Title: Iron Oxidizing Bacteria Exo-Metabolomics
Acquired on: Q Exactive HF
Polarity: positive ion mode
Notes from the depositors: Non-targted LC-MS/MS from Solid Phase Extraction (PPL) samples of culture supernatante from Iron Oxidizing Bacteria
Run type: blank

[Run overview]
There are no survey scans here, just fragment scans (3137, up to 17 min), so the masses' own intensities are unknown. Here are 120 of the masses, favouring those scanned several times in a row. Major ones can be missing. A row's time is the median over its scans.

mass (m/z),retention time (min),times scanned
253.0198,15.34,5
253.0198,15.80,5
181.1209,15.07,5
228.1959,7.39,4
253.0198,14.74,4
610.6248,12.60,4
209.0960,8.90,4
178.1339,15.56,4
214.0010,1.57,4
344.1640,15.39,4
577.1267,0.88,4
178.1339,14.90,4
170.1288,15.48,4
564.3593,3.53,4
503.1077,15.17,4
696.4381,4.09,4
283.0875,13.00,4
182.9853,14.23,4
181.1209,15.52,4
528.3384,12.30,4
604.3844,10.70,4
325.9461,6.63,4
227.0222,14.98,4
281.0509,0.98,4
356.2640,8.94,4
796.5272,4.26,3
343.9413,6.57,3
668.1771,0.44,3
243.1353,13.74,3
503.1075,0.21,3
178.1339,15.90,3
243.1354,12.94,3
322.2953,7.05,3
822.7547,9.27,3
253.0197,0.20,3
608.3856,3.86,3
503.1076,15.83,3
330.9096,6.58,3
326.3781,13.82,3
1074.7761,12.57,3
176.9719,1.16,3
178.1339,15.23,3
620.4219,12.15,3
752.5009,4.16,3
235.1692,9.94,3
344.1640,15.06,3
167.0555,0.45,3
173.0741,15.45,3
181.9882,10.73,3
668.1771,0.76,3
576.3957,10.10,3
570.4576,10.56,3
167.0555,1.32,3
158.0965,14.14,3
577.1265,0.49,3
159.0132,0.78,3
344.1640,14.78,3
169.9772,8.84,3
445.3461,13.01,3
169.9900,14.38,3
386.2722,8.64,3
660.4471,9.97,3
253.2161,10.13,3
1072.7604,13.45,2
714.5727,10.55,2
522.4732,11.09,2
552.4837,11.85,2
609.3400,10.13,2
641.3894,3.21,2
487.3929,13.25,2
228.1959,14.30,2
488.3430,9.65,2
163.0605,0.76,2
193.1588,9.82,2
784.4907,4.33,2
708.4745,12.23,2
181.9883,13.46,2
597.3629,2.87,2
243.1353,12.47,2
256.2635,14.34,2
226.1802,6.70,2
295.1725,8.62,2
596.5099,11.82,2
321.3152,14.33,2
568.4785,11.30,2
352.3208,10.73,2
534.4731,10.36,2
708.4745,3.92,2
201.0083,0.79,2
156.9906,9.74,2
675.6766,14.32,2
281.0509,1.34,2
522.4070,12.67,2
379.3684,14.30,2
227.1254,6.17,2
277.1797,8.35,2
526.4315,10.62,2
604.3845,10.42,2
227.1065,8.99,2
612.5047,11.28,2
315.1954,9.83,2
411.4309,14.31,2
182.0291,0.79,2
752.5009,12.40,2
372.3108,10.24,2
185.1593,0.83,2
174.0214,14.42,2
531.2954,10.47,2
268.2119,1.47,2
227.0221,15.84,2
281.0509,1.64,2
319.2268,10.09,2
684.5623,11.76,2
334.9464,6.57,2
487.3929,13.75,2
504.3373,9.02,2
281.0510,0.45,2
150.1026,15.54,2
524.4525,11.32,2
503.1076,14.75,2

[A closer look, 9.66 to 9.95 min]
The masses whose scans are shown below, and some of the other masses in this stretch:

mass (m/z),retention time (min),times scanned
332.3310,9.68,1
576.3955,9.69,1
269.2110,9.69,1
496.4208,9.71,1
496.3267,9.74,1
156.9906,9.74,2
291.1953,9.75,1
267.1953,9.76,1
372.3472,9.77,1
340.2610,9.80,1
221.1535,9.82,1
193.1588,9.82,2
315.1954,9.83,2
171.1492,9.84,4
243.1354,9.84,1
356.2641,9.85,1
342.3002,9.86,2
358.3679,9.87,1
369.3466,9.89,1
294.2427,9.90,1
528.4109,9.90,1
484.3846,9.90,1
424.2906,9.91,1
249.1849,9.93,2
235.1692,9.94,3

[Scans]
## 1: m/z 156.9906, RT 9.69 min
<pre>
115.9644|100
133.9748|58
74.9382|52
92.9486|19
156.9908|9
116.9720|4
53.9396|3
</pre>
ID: Reads as inorganic or metal-containing ion.

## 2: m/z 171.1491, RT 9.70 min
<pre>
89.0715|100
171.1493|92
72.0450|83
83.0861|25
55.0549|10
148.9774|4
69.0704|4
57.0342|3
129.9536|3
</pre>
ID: C9H19N2O+; most likely C9H18N2O as [M+H]+. No structure assigned.
Candidates for C9H18N2O [M+H]+, with the chance of each: 3-Cyclohexyl-1,1-dimethylurea, CN(C)C(=O)NC1CCCCC1 0.14 | something else 0.86
Peaks: 55.0549 = C4H7+ | 72.0450 = C3H6NO+ | 83.0861 = C6H11+ | 89.0715 = C3H9N2O+ | 171.1493 = C9H19N2O+ precursor

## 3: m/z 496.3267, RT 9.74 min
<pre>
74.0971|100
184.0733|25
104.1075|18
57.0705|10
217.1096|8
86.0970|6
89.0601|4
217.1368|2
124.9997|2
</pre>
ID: Tentative composition C27H46NO7+. The call may need more than this one scan.
Peaks: 57.0705 = C4H9+ | 74.0971 = C4H12N+ | 86.0970 = C5H12N+ | 104.1075 = C5H14NO+

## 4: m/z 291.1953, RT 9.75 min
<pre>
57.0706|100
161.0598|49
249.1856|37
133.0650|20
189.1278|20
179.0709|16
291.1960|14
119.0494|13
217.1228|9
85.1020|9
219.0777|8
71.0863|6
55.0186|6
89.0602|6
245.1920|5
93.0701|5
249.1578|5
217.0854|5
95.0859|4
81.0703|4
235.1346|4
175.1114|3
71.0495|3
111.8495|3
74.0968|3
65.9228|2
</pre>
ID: The ion is C18H27O3+.
Peaks: 55.0186 = C3H3O+ | 57.0706 = C4H9+ | 71.0863 = C5H11+ | 85.1020 = C6H13+ | 93.0701 = C7H9+ | 95.0859 = C7H11+ | 119.0494 = C8H7O+ | 133.0650 = C9H9O+ | 161.0598 = C10H9O2+ | 179.0709 = C10H11O3+ | 189.1278 = C13H17O+ | 217.1228 = C14H17O2+ | 249.1856 = C16H25O2+ | 291.1960 = C18H27O3+ precursor

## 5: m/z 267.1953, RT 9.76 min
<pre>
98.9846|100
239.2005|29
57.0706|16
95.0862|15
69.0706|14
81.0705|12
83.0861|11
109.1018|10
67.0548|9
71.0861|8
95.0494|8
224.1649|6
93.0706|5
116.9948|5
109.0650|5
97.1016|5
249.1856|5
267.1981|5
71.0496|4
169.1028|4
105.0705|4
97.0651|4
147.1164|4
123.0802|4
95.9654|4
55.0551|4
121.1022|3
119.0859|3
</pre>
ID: The ion is C16H27O3+. This scan alone may not settle the call. Some main peaks are unassigned, so the spectrum may be mixed.

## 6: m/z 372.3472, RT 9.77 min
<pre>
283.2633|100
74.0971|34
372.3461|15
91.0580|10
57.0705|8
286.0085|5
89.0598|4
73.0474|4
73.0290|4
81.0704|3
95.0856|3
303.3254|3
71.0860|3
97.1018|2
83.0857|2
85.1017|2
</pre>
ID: Tentatively 2-hexadecanoyloxyethyl-(2-hydroxyethyl)-dimethylazanium, CCCCCCCCCCCCCCCC(=O)OCC[N+](C)(C)CCO or a related isomer (C22H46NO3, [M]+).
Peaks: 57.0705 = C4H9+ | 73.0290 = C3H5O2+ | 74.0971 = C4H12N+ | 283.2633 = C18H35O2+ | 372.3461 = C22H46NO3+ precursor

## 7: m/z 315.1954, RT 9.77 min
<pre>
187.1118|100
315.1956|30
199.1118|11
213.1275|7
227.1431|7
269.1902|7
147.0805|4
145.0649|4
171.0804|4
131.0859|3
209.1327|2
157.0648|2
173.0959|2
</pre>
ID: 1,4a-dimethyl-9-oxo-7-propan-2-yl-3,4,10,10a-tetrahydro-2H-phenanthrene-1-carboxylic acid, C20H26O3, [M+H]+, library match (level 2). SMILES CC(C)c1ccc2c(c1)C(=O)CC1C(C)(C(=O)O)CCCC21C. Belongs to Lipids and lipid-like molecules / Prenol lipids.
Peaks: 131.0859 = C10H11+ | 145.0649 = C10H9O+ | 147.0805 = C10H11O+ | 171.0804 = C12H11O+ | 173.0959 = C12H13O+ | 187.1118 = C13H15O+ | 199.1118 = C14H15O+ | 209.1327 = C16H17+ | 213.1275 = C15H17O+ | 227.1431 = C16H19O+ | 269.1902 = C19H25O+ | 315.1956 = C20H27O3+ precursor

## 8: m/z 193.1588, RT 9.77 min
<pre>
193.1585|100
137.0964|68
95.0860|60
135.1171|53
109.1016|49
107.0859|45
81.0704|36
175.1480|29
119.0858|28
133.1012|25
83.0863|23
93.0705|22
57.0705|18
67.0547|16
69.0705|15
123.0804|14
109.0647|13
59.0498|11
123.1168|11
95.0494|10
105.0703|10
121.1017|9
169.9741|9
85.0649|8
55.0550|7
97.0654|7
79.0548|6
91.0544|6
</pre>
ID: C13H21O+; most likely C13H20O as [M+H]+. No structure assigned.
Candidates for C13H20O [M+H]+, with the chance of each: beta-ionone, CC(=O)C=CC1=C(C)CCCC1(C)C 0.29 | 2-methyl-3-(2,6,6-trimethylcyclohex-2-en-1-yl)prop-2-enal, CC(C=O)=CC1C(C)=CCCC1(C)C 0.04 | 3a,6-dimethyl-6a-propan-2-yl-3,4-dihydro-1H-pentalen-2-one, CC1=CCC2(C)CC(=O)CC12C(C)C 0.04 | CC(C)=C1CCC2(C)CC(=O)CC12C 0.03 | something else 0.60
Peaks: 55.0550 = C4H7+ | 57.0705 = C4H9+ | 59.0498 = C3H7O+ | 67.0547 = C5H7+ | 69.0705 = C5H9+ | 79.0548 = C6H7+ | 81.0704 = C6H9+ | 83.0863 = C6H11+ | 85.0649 = C5H9O+ | 91.0544 = C7H7+ | 93.0705 = C7H9+ | 95.0494 = C6H7O+ | 95.0860 = C7H11+ | 97.0654 = C6H9O+ | 105.0703 = C8H9+ | 107.0859 = C8H11+ | 109.0647 = C7H9O+ | 109.1016 = C8H13+ | 119.0858 = C9H11+ | 121.1017 = C9H13+ | 123.0804 = C8H11O+ | 123.1168 = C9H15+ | 133.1012 = C10H13+ | 135.1171 = C10H15+ | 137.0964 = C9H13O+ | 175.1480 = C13H19+ | 193.1585 = C13H21O+ precursor

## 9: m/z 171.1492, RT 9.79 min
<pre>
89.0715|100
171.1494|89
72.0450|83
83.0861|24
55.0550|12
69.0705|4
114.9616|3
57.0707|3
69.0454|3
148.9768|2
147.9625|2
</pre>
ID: C9H19N2O+; most likely C9H18N2O as [M+H]+. No structure assigned.
Candidates for C9H18N2O [M+H]+, with the chance of each: 3-Cyclohexyl-1,1-dimethylurea, CN(C)C(=O)NC1CCCCC1 0.14 | something else 0.86
Peaks: 55.0550 = C4H7+ | 72.0450 = C3H6NO+ | 83.0861 = C6H11+ | 89.0715 = C3H9N2O+ | 171.1494 = C9H19N2O+ precursor

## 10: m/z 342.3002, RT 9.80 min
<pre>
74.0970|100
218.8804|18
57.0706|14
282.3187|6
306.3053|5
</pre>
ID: The ion is C20H40NO3+.
Candidates for C20H39NO3 [M+H]+, with the chance of each: CC(C)CNC(=O)CCCCCCCCCCCCCCC(=O)O (in silico) 0.07 | 16-(butylamino)-16-oxohexadecanoic acid, CCCCNC(=O)CCCCCCCCCCCCCCC(=O)O 0.06 | something else 0.87
Peaks: 57.0706 = C4H9+ | 74.0970 = C4H12N+

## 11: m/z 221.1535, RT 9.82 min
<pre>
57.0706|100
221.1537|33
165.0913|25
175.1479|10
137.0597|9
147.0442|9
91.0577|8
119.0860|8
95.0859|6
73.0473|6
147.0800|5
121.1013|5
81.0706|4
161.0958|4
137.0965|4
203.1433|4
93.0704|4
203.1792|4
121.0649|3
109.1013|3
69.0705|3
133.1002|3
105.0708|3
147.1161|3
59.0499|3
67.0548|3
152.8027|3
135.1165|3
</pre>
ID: The ion is C14H21O2+.
Peaks: 57.0706 = C4H9+ | 81.0706 = C6H9+ | 95.0859 = C7H11+ | 119.0860 = C9H11+ | 121.1013 = C9H13+ | 137.0597 = C8H9O2+ | 137.0965 = C9H13O+ | 147.0800 = C10H11O+ | 161.0958 = C11H13O+ | 165.0913 = C10H13O2+ | 175.1479 = C13H19+ | 221.1537 = C14H21O2+ precursor

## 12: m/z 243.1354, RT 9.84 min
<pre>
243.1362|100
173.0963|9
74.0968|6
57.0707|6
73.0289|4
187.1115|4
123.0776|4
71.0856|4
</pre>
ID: Tentatively 2,6-Di-tert-butyl-1,4-benzoquinone, CC(C)(C)C1=CC(=O)C=C(C(C)(C)C)C1=O (C14H20O2, [M+Na]+). Another ion of the same compound would help confirm this.
Peaks: 57.0707 = C4H9+ | 71.0856 = C5H11+ | 73.0289 = C3H5O2+ | 123.0776 = C6H12NaO+ | 173.0963 = C12H13O+ | 187.1115 = C13H15O+ | 243.1362 = C14H20NaO2+ precursor

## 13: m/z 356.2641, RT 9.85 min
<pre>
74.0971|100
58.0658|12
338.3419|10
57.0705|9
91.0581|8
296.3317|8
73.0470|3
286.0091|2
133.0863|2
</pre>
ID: Tentative composition C16H38NO7+. The call may need more than this one scan.
Peaks: 57.0705 = C4H9+

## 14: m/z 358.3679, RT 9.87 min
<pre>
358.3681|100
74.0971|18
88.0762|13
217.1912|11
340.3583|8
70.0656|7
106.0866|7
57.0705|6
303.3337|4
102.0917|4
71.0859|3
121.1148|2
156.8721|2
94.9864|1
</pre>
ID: The ion is C22H48NO2+. Likely class: Fatty Acyls.
Peaks: 57.0705 = C4H9+ | 71.0859 = C5H11+ | 340.3583 = C22H46NO+ | 358.3681 = C22H48NO2+ precursor

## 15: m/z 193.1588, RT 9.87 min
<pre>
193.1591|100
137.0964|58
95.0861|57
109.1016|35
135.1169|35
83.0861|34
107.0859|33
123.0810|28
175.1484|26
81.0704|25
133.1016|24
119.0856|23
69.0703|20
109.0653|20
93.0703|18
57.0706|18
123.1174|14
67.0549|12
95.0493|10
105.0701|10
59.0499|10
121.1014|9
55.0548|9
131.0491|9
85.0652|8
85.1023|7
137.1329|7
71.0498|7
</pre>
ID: C13H21O+; most likely C13H20O as [M+H]+. No structure assigned.
Candidates for C13H20O [M+H]+, with the chance of each: beta-ionone, CC(=O)C=CC1=C(C)CCCC1(C)C 0.29 | 2-methyl-3-(2,6,6-trimethylcyclohex-2-en-1-yl)prop-2-enal, CC(C=O)=CC1C(C)=CCCC1(C)C 0.04 | 3a,6-dimethyl-6a-propan-2-yl-3,4-dihydro-1H-pentalen-2-one, CC1=CCC2(C)CC(=O)CC12C(C)C 0.04 | CC(C)=C1CCC2(C)CC(=O)CC12C 0.03 | something else 0.60
Peaks: 55.0548 = C4H7+ | 57.0706 = C4H9+ | 59.0499 = C3H7O+ | 67.0549 = C5H7+ | 69.0703 = C5H9+ | 71.0498 = C4H7O+ | 81.0704 = C6H9+ | 83.0861 = C6H11+ | 85.0652 = C5H9O+ | 85.1023 = C6H13+ | 93.0703 = C7H9+ | 95.0493 = C6H7O+ | 95.0861 = C7H11+ | 105.0701 = C8H9+ | 107.0859 = C8H11+ | 109.0653 = C7H9O+ | 109.1016 = C8H13+ | 119.0856 = C9H11+ | 121.1014 = C9H13+ | 123.0810 = C8H11O+ | 123.1174 = C9H15+ | 133.1016 = C10H13+ | 135.1169 = C10H15+ | 137.0964 = C9H13O+ | 137.1329 = C10H17+ | 175.1484 = C13H19+ | 193.1591 = C13H21O+ precursor

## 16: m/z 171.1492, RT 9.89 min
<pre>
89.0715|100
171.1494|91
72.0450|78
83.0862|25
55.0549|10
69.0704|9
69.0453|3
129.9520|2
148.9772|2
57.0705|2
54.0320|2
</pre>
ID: C9H19N2O+; most likely C9H18N2O as [M+H]+. No structure assigned.
Candidates for C9H18N2O [M+H]+, with the chance of each: 3-Cyclohexyl-1,1-dimethylurea, CN(C)C(=O)NC1CCCCC1 0.14 | something else 0.86
Peaks: 55.0549 = C4H7+ | 69.0704 = C5H9+ | 72.0450 = C3H6NO+ | 83.0862 = C6H11+ | 89.0715 = C3H9N2O+ | 171.1494 = C9H19N2O+ precursor

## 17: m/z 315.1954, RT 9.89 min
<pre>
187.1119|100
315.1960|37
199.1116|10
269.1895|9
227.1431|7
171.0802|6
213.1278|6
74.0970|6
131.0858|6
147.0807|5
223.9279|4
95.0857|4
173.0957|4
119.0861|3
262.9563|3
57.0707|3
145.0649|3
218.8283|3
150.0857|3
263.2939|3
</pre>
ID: [M+H]+, C20H26O3, CC(C)c1ccc2c(c1)C(=O)CC1C(C)(C(=O)O)CCCC21C, 1,4a-dimethyl-9-oxo-7-propan-2-yl-3,4,10,10a-tetrahydro-2H-phenanthrene-1-carboxylic acid [level 2].
Peaks: 131.0858 = C10H11+ | 145.0649 = C10H9O+ | 147.0807 = C10H11O+ | 171.0802 = C12H11O+ | 173.0957 = C12H13O+ | 187.1119 = C13H15O+ | 199.1116 = C14H15O+ | 213.1278 = C15H17O+ | 227.1431 = C16H19O+ | 315.1960 = C20H27O3+ precursor

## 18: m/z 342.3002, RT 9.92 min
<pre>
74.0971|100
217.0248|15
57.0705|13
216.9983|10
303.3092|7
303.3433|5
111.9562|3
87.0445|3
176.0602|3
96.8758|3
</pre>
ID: The ion is C20H40NO3+.
Candidates for C20H39NO3 [M+H]+, with the chance of each: 16-(butylamino)-16-oxohexadecanoic acid, CCCCNC(=O)CCCCCCCCCCCCCCC(=O)O 0.06 | CC(C)CNC(=O)CCCCCCCCCCCCCCC(=O)O (in silico) 0.05 | something else 0.89
Peaks: 57.0705 = C4H9+ | 74.0971 = C4H12N+

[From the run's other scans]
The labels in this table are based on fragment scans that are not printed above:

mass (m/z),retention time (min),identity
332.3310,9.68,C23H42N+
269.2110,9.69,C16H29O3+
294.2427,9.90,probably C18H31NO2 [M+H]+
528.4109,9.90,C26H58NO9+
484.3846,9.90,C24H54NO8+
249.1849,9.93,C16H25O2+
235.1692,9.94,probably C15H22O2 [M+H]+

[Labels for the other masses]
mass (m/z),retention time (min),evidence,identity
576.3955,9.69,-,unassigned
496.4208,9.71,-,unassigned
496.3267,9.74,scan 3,tentatively C27H46NO7+
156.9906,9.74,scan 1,probably an inorganic or metal-containing ion
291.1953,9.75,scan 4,C18H27O3+
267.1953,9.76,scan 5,probably C16H27O3+ (the spectrum may be mixed)
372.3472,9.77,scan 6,"tentatively 2-hexadecanoyloxyethyl-(2-hydroxyethyl)-dimethylazanium or an isomer, C22H46NO3 [M]+"
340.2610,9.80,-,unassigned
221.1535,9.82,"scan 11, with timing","probably [M+H]+ of the molecule that gives 243.1354 (tentatively 2,6-Di-tert-butyl-1,4-benzoquinone), usually a lab contaminant"
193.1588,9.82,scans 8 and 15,probably C13H20O [M+H]+
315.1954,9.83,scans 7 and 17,"putatively 1,4a-dimethyl-9-oxo-7-propan-2-yl-3,4,10,10a-tetrahydro-2H-phenanthrene-1-carboxylic acid, C20H26O3 [M+H]+"
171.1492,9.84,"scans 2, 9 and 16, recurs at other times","probably C9H18N2O [M+H]+ (perhaps background, or a peak's tail)"
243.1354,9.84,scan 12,"tentatively 2,6-Di-tert-butyl-1,4-benzoquinone, C14H20O2 [M+Na]+, usually a lab contaminant"
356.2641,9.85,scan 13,tentatively C16H38NO7+
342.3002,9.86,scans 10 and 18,C20H40NO3+
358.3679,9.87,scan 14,C22H48NO2+
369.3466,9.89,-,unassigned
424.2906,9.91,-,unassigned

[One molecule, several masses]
- At 9.84 min, 2 masses probably come from one molecule, tentatively 2,6-Di-tert-butyl-1,4-benzoquinone (C14H20O2), usually a lab contaminant: 243.1354 [M+Na]+ and 221.1535 [M+H]+.